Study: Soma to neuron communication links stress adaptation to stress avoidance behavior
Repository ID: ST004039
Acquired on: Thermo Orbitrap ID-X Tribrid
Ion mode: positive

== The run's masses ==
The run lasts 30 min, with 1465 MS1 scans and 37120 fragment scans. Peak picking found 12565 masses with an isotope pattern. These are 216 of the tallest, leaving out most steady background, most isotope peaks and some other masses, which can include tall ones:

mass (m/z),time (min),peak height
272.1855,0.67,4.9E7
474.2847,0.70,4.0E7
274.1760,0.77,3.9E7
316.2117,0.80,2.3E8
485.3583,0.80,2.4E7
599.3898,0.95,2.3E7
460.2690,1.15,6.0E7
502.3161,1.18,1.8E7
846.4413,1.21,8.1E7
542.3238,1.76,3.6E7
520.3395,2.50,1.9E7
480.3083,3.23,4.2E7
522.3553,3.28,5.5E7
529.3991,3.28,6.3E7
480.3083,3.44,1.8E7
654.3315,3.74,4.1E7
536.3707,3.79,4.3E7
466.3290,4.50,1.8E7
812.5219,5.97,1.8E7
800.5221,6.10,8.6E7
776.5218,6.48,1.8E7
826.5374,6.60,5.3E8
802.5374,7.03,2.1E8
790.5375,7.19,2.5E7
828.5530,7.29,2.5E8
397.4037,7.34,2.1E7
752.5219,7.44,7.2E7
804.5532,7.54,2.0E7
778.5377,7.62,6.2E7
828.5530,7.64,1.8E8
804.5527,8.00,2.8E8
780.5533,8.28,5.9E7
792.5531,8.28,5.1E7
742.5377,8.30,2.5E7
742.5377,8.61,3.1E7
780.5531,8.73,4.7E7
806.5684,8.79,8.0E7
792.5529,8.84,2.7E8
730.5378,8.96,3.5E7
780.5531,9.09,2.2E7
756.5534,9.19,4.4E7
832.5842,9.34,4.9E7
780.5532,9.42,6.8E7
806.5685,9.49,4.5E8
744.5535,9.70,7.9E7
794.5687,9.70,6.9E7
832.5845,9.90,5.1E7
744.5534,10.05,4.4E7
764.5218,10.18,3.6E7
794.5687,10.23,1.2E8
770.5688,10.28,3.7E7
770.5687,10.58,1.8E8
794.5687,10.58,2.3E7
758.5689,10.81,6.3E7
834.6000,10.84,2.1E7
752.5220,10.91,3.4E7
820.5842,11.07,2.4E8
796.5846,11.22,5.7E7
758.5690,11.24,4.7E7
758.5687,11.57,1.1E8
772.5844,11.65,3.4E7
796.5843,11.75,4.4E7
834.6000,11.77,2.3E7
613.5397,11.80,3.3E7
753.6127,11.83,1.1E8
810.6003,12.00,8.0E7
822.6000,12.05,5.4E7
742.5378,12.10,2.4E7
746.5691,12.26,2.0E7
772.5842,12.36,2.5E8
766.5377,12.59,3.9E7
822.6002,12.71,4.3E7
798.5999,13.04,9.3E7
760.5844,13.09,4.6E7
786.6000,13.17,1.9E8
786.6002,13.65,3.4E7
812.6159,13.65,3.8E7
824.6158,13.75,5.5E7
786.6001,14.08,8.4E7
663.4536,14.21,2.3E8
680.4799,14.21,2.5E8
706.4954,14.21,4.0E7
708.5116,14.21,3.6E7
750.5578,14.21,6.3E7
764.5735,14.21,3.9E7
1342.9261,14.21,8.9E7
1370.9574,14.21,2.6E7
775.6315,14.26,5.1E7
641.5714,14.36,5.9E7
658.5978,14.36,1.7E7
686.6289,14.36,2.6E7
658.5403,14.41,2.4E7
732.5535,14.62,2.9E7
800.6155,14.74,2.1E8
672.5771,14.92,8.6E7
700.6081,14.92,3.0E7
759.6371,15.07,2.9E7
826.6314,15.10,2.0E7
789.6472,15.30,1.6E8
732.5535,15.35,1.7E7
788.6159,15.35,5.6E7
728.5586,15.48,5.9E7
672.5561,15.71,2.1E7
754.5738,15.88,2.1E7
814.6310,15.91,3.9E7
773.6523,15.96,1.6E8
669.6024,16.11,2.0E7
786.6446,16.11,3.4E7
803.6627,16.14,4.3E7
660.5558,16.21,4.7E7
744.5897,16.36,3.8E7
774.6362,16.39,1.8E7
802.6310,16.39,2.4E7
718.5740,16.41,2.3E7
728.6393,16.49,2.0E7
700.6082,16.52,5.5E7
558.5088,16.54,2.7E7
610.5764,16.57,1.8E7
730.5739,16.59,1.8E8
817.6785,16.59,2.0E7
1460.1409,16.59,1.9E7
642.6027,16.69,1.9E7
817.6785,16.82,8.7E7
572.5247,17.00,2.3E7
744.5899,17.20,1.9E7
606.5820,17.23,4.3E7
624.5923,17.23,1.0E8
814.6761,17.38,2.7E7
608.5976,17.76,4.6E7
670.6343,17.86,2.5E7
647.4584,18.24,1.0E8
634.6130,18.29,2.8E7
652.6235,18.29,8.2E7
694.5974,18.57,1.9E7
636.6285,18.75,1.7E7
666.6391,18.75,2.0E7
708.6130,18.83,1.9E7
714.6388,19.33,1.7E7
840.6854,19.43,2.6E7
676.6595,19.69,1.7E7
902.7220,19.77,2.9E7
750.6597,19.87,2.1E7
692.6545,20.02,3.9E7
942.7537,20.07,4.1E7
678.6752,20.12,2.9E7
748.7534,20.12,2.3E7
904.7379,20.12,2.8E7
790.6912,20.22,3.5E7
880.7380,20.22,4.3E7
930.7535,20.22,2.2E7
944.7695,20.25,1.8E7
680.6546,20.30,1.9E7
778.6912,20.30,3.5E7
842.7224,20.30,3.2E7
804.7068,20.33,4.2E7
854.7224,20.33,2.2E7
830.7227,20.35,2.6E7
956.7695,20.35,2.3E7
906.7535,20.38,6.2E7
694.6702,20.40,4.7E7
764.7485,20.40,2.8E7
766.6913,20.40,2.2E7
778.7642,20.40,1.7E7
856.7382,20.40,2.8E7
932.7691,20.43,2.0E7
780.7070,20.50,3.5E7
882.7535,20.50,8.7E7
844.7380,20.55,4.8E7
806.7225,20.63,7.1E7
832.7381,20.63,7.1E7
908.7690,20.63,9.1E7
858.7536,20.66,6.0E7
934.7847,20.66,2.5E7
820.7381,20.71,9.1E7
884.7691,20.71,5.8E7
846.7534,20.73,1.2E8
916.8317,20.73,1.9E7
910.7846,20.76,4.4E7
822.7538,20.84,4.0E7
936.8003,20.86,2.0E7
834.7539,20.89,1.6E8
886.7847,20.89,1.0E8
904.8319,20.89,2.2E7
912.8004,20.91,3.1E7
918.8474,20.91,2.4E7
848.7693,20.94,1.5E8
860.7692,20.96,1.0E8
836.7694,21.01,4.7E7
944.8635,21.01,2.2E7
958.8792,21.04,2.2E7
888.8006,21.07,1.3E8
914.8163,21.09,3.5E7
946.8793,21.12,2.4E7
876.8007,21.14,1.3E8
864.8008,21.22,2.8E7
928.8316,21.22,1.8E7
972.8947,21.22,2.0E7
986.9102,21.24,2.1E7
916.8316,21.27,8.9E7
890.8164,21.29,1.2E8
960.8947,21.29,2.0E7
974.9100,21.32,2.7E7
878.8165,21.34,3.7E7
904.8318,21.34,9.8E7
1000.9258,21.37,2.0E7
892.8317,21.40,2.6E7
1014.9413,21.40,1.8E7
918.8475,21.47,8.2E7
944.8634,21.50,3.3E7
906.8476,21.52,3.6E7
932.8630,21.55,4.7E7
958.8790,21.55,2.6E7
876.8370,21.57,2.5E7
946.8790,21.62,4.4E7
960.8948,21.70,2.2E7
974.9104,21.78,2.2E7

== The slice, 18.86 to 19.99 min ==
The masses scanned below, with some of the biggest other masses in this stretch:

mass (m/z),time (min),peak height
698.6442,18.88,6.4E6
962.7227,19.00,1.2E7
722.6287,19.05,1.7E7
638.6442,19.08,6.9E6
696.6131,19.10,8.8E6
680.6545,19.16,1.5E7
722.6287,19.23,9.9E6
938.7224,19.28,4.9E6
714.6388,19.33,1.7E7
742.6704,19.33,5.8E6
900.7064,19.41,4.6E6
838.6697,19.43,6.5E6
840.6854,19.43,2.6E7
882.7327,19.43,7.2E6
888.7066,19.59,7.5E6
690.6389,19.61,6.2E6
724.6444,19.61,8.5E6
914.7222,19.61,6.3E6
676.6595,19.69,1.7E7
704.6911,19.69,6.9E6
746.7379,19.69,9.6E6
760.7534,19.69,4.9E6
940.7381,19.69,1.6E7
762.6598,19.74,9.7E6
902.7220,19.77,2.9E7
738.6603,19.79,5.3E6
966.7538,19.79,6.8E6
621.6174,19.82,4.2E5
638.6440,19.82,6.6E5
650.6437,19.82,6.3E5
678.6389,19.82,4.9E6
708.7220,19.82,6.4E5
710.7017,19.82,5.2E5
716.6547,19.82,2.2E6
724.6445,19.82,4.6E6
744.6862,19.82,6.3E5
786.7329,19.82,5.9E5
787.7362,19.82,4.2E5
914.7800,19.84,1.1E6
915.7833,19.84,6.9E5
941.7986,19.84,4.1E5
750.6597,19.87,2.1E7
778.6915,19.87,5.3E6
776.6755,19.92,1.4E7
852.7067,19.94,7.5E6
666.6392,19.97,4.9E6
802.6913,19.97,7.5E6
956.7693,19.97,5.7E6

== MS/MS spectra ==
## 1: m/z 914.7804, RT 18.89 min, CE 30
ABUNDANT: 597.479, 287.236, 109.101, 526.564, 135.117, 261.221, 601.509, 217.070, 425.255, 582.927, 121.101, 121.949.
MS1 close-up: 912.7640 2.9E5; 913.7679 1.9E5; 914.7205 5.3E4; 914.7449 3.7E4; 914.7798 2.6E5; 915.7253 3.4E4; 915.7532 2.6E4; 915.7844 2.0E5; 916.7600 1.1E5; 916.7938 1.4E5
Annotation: Ion formula probably C57H104NO7+.
Peak assignments:
- m/z 109.101 C8H13+
- m/z 121.101 C9H13+
- m/z 135.117 C10H15+
- m/z 217.070 C9H13O6+
- m/z 261.221 C18H29O+
- m/z 287.236 C20H31O+
- m/z 425.255 C26H35NO4+•

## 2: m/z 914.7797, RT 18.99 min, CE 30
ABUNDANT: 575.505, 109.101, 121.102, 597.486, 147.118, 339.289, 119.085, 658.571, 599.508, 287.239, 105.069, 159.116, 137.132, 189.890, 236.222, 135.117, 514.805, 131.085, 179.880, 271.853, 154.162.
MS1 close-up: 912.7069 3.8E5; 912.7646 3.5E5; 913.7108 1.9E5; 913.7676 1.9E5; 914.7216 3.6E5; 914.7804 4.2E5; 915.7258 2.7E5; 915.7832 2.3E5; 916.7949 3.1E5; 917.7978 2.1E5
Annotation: Ion formula probably C57H104NO7+. A better scan would help confirm this.
Peak assignments:
- m/z 105.069 C8H9+
- m/z 109.101 C8H13+
- m/z 119.085 C9H11+
- m/z 121.102 C9H13+
- m/z 131.085 C10H11+
- m/z 135.117 C10H15+
- m/z 137.132 C10H17+
- m/z 159.116 C12H15+
- m/z 339.289 C21H39O3+
- m/z 597.486 C39H65O4+
Possible structures for C57H100O7 [M+NH4]+ (probability):
- 0.07 CCCCCCCCCCC=CCCCCCCCCCCCC(=O)OCC1OC(OC2CCC3(C)C(=CCC4C3CCC3(C)C(C(C)CCCC(C)C)CCC43)C2)C(O)C(O)C1O
- 0.04 CCCCCCCCCCCCCCCCCCCCCCC(=O)OCC1OC(OC2CCC3(C)C(=CCC4C3CCC3(C)C(C(C)C=CC(C)C(C)C)CCC43)C2)C(O)C(O)C1O
- 0.03 CCCCCCCCC=CCCCCCCCCCCCC(=O)OCC1OC(OC2CCC3(C)C(=CCC4C3CCC3(C)C(C(C)CCC(CC)C(C)C)CCC43)C2)C(O)C(O)C1O
- 0.86 something else

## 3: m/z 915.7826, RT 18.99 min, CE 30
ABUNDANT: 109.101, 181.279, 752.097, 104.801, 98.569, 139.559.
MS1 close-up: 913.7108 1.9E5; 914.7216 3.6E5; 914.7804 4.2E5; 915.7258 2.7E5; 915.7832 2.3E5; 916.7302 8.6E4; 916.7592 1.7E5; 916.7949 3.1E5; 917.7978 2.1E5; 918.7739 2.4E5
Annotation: Ion formula probably C57H104NO7+. What was isolated is the M+1 isotope of that ion. The spectrum may be mixed.

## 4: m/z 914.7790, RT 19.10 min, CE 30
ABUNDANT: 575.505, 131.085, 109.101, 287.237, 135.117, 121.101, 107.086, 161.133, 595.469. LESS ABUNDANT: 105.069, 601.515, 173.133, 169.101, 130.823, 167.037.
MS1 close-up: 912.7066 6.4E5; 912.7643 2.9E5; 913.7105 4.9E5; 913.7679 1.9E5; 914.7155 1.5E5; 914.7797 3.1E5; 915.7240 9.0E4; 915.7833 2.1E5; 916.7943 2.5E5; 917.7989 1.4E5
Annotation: Ion formula probably C57H104NO7+. A better scan would help confirm this.
Peak assignments:
- m/z 105.069 C8H9+
- m/z 107.086 C8H11+
- m/z 109.101 C8H13+
- m/z 121.101 C9H13+
- m/z 131.085 C10H11+
- m/z 135.117 C10H15+
- m/z 161.133 C12H17+
- m/z 169.101 C13H13+
- m/z 287.237 C20H31O+

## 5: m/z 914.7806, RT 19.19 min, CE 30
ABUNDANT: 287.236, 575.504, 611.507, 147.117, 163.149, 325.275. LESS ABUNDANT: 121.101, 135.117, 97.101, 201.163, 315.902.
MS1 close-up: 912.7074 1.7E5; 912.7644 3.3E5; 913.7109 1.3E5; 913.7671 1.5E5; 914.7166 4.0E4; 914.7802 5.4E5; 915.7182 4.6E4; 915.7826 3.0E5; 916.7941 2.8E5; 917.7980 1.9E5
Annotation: Ion formula probably C57H104NO7+.
Peak assignments:
- m/z 97.101 C7H13+
- m/z 121.101 C9H13+
- m/z 135.117 C10H15+
- m/z 147.117 C11H15+
- m/z 163.149 C12H19+
- m/z 201.163 C15H21+
- m/z 287.236 C20H31O+
- m/z 325.275 C23H35N+•

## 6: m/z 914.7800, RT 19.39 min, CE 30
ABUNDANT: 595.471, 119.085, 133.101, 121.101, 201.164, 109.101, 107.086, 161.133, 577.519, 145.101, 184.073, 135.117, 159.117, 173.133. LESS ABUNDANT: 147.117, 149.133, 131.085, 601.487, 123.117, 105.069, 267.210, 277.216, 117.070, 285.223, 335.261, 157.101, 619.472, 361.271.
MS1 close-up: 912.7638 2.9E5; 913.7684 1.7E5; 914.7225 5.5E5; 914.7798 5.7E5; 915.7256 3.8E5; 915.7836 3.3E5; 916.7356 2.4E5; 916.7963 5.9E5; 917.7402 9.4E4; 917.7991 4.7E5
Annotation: Fragments with one fitting formula: 161.133 C12H17+, 159.117 C12H15+, 157.101 C12H13+, 145.101 C11H13+, 135.117 C10H15+, 133.101 C10H13+, 131.085 C10H11+, 123.117 C9H15+, 121.101 C9H13+, 119.085 C9H11+, 117.070 C9H9+, 109.101 C8H13+, 105.069 C8H9+.

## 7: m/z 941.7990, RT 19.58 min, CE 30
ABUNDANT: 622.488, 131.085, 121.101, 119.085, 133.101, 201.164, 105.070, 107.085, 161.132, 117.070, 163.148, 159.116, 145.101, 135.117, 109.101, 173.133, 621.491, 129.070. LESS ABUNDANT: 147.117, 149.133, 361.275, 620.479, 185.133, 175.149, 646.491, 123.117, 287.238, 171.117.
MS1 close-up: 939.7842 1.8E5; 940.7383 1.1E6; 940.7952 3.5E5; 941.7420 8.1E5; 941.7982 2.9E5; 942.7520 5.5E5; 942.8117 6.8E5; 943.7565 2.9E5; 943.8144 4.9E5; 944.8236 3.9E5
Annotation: Fragments with one fitting formula: 173.133 C13H17+, 135.117 C10H15+, 131.085 C10H11+, 129.070 C10H9+, 123.117 C9H15+, 121.101 C9H13+, 119.085 C9H11+, 117.070 C9H9+, 109.101 C8H13+, 107.085 C8H11+, 105.070 C8H9+. The spectrum may be mixed.

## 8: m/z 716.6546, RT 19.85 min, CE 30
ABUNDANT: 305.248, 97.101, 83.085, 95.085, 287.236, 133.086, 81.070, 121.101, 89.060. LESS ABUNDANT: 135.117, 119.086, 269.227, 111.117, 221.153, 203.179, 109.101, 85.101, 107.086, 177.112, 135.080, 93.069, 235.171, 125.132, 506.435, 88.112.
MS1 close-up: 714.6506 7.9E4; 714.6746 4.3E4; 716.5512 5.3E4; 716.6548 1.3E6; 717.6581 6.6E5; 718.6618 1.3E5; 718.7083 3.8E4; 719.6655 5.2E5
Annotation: Ion formula probably C46H86NO4+.
Peak assignments:
- m/z 81.070 C6H9+
- m/z 83.085 C6H11+
- m/z 85.101 C6H13+
- m/z 93.069 C7H9+
- m/z 95.085 C7H11+
- m/z 97.101 C7H13+
- m/z 107.086 C8H11+
- m/z 109.101 C8H13+
- m/z 111.117 C8H15+
- m/z 119.086 C9H11+
- m/z 121.101 C9H13+
- m/z 125.132 C9H17+
- m/z 135.080 C9H11O+
- m/z 135.117 C10H15+
- m/z 203.179 C15H23+
- m/z 221.153 C14H21O2+
- m/z 269.227 C20H29+
- m/z 287.236 C20H31O+
Possible structures for C46H82O4 [M+NH4]+ (probability):
- 0.11 CCCCCC=CCC=CCC=CCC=CCCCC(=O)OC(CCCCCCCCCCCCCCCCC)CCCCCCCC(=O)O (in silico)
- 0.04 10-[(Z)-hexacos-15-enoyl]oxyicosa-11,14,17-trienoic acid, CCC=CCC=CCC=CC(CCCCCCCCC(=O)O)OC(=O)CCCCCCCCCCCCCC=CCCCCCCCCCC
- 0.85 something else

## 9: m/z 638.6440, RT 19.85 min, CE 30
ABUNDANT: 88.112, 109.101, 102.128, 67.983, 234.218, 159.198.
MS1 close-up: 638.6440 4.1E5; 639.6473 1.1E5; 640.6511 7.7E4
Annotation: Ion formula probably C41H84NO3+.
Peak assignments:
- m/z 109.101 C8H13+

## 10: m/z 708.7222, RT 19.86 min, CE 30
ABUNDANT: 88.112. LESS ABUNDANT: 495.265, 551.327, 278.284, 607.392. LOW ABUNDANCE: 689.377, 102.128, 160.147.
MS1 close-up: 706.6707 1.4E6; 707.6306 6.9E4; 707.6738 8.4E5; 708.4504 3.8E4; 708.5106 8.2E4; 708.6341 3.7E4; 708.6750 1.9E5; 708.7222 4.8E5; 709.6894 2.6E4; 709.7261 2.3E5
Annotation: Tentative formulas, best first: C46H94NO3+, score 0.80. If C46H94NO3+: assigned ions: 278.284 C19H36N+, 102.128 C6H16N+, 88.112 C5H14N+.

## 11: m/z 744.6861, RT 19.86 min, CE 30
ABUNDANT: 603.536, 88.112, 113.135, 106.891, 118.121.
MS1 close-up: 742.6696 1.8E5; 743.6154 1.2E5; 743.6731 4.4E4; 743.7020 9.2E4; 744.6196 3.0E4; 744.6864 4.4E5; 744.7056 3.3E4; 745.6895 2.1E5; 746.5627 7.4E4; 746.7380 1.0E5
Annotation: Ion formula probably C48H90NO4+.

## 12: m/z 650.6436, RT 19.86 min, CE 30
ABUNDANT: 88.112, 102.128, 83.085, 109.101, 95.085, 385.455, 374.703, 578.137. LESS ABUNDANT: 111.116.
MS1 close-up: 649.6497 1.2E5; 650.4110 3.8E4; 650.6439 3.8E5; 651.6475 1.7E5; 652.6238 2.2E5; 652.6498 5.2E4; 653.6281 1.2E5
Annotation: Ion formula probably C42H84NO3+.
Peak assignments:
- m/z 83.085 C6H11+
- m/z 88.112 C5H14N+
- m/z 95.085 C7H11+
- m/z 102.128 C6H16N+
- m/z 109.101 C8H13+
- m/z 111.116 C8H15+

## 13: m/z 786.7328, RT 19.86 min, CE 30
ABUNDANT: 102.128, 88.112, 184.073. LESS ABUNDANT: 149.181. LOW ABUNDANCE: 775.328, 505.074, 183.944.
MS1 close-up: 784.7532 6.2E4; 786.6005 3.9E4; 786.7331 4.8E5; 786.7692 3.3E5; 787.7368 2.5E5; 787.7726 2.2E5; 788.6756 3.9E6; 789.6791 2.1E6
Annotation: Fragments with one fitting formula: 102.128 C6H16N+, 88.112 C5H14N+.

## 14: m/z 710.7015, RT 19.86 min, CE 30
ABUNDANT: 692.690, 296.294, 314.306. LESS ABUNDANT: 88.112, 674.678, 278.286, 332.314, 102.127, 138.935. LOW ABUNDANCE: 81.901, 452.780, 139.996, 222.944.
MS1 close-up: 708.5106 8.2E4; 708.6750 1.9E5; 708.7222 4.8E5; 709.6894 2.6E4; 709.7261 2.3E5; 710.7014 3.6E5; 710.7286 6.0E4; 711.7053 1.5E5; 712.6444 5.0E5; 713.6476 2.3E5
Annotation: Likely formula C45H91NO4 ([M+H]+, ion C45H92NO4+). Likely class: Sphingolipids.
Peak assignments:
- m/z 88.112 C5H14N+
- m/z 102.127 C6H16N+
- m/z 296.294 C19H38NO+
- m/z 332.314 C19H42NO3+
- m/z 674.678 C45H88NO2+ loss of 2 H2O
- m/z 692.690 C45H90NO3+ loss of H2O

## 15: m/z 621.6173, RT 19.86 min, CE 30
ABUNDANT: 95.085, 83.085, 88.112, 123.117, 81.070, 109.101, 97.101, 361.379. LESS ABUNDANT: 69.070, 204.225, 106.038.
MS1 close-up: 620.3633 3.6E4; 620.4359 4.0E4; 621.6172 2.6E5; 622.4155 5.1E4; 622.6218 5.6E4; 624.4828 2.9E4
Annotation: Ion formula probably C41H81O3+.
Peak assignments:
- m/z 69.070 C5H9+
- m/z 81.070 C6H9+
- m/z 83.085 C6H11+
- m/z 95.085 C7H11+
- m/z 97.101 C7H13+
- m/z 109.101 C8H13+
- m/z 123.117 C9H15+
Possible structures for C41H80O3 [M+H]+ (probability):
- 0.11 21-hydroxyhenicosyl icos-13-enoate, CCCCCCC=CCCCCCCCCCCCC(=O)OCCCCCCCCCCCCCCCCCCCCCO
- 0.03 19-hydroxynonadecyl docos-13-enoate, CCCCCCCCC=CCCCCCCCCCCCC(=O)OCCCCCCCCCCCCCCCCCCCO
- 0.03 21-hydroxyhenicosyl icos-11-enoate, CCCCCCCCC=CCCCCCCCCCC(=O)OCCCCCCCCCCCCCCCCCCCCCO
- 0.03 17-hydroxyheptadecyl tetracos-15-enoate, CCCCCCCCC=CCCCCCCCCCCCCCC(=O)OCCCCCCCCCCCCCCCCCO
- 0.80 something else

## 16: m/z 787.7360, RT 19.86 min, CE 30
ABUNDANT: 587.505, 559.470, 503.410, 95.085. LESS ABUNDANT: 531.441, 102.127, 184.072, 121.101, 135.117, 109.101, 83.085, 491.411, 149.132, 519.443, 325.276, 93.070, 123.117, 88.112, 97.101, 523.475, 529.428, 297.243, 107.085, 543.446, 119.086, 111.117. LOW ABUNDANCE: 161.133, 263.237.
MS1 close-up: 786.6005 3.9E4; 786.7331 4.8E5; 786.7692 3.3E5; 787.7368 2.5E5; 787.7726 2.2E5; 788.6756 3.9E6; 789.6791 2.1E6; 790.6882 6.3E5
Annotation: Fragments with one fitting formula: 161.133 C12H17+, 149.132 C11H17+, 135.117 C10H15+, 123.117 C9H15+, 121.101 C9H13+, 119.086 C9H11+, 111.117 C8H15+, 109.101 C8H13+, 107.085 C8H11+, 102.127 C6H16N+, 97.101 C7H13+, 95.085 C7H11+, 93.070 C7H9+, 88.112 C5H14N+, 83.085 C6H11+.

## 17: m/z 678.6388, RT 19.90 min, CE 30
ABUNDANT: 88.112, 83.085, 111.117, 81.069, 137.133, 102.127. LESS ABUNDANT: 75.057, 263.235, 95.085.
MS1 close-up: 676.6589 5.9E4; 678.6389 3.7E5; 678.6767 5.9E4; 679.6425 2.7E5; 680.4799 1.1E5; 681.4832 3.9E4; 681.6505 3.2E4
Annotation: Ion formula probably C43H84NO4+. A better scan would help confirm this.
Peak assignments:
- m/z 81.069 C6H9+
- m/z 83.085 C6H11+
- m/z 95.085 C7H11+
- m/z 111.117 C8H15+
- m/z 137.133 C10H17+

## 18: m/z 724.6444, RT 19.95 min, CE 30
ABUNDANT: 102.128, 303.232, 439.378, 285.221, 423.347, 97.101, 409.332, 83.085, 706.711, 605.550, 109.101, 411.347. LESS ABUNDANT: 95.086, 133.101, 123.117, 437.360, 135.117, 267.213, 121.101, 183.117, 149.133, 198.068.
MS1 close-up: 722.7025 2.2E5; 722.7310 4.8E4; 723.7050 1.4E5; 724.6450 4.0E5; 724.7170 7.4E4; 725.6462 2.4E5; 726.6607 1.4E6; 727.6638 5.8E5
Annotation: Composition C44H86NO6+; not identified further. Likely class: Glycerolipids.
Peak assignments:
- m/z 83.085 C6H11+
- m/z 95.086 C7H11+
- m/z 97.101 C7H13+
- m/z 109.101 C8H13+
- m/z 121.101 C9H13+
- m/z 123.117 C9H15+
- m/z 133.101 C10H13+
- m/z 135.117 C10H15+
- m/z 183.117 C14H15+
- m/z 285.221 C20H29O+
- m/z 411.347 C25H47O4+
- m/z 423.347 C26H47O4+
- m/z 439.378 C27H51O4+
- m/z 605.550 C39H73O4+

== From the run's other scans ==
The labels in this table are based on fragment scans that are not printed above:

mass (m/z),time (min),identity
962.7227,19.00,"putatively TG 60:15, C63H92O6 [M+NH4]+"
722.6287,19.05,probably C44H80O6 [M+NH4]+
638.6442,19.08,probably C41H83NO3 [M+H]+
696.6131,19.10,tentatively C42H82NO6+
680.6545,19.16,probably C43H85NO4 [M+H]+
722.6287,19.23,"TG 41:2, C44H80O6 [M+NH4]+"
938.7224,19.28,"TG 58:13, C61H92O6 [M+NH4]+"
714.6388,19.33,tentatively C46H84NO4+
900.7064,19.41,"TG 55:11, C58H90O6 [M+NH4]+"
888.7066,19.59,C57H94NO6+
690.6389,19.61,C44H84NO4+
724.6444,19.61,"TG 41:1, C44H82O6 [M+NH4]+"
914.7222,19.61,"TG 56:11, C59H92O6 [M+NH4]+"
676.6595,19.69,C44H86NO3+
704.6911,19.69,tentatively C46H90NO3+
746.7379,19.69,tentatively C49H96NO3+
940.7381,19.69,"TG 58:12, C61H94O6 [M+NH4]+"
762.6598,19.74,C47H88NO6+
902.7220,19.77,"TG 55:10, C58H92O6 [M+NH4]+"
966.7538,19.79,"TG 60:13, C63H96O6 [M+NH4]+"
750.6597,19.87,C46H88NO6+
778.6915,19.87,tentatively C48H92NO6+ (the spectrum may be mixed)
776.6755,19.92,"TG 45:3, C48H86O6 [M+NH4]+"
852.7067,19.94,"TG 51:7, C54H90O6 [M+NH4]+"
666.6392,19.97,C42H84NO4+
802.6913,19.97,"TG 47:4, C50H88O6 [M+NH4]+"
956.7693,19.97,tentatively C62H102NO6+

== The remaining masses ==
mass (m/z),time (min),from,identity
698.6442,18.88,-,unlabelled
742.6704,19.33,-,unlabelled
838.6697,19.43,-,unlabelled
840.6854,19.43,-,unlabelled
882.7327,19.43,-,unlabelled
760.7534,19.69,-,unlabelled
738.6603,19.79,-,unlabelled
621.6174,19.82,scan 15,tentatively C41H81O3+
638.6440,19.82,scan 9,tentatively C41H84NO3+
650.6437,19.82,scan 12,tentatively C42H84NO3+
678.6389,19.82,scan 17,tentatively C43H84NO4+
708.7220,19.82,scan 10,unlabelled
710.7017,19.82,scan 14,probably C45H91NO4 [M+H]+
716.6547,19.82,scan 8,tentatively C46H86NO4+
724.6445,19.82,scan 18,C44H86NO6+
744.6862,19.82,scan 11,tentatively C48H90NO4+
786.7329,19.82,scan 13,unlabelled
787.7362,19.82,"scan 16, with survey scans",probably an isotope peak of 786.7329
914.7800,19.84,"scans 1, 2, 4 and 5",tentatively C57H104NO7+
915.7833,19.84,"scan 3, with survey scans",probably an isotope peak of 914.7800
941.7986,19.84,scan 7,unlabelled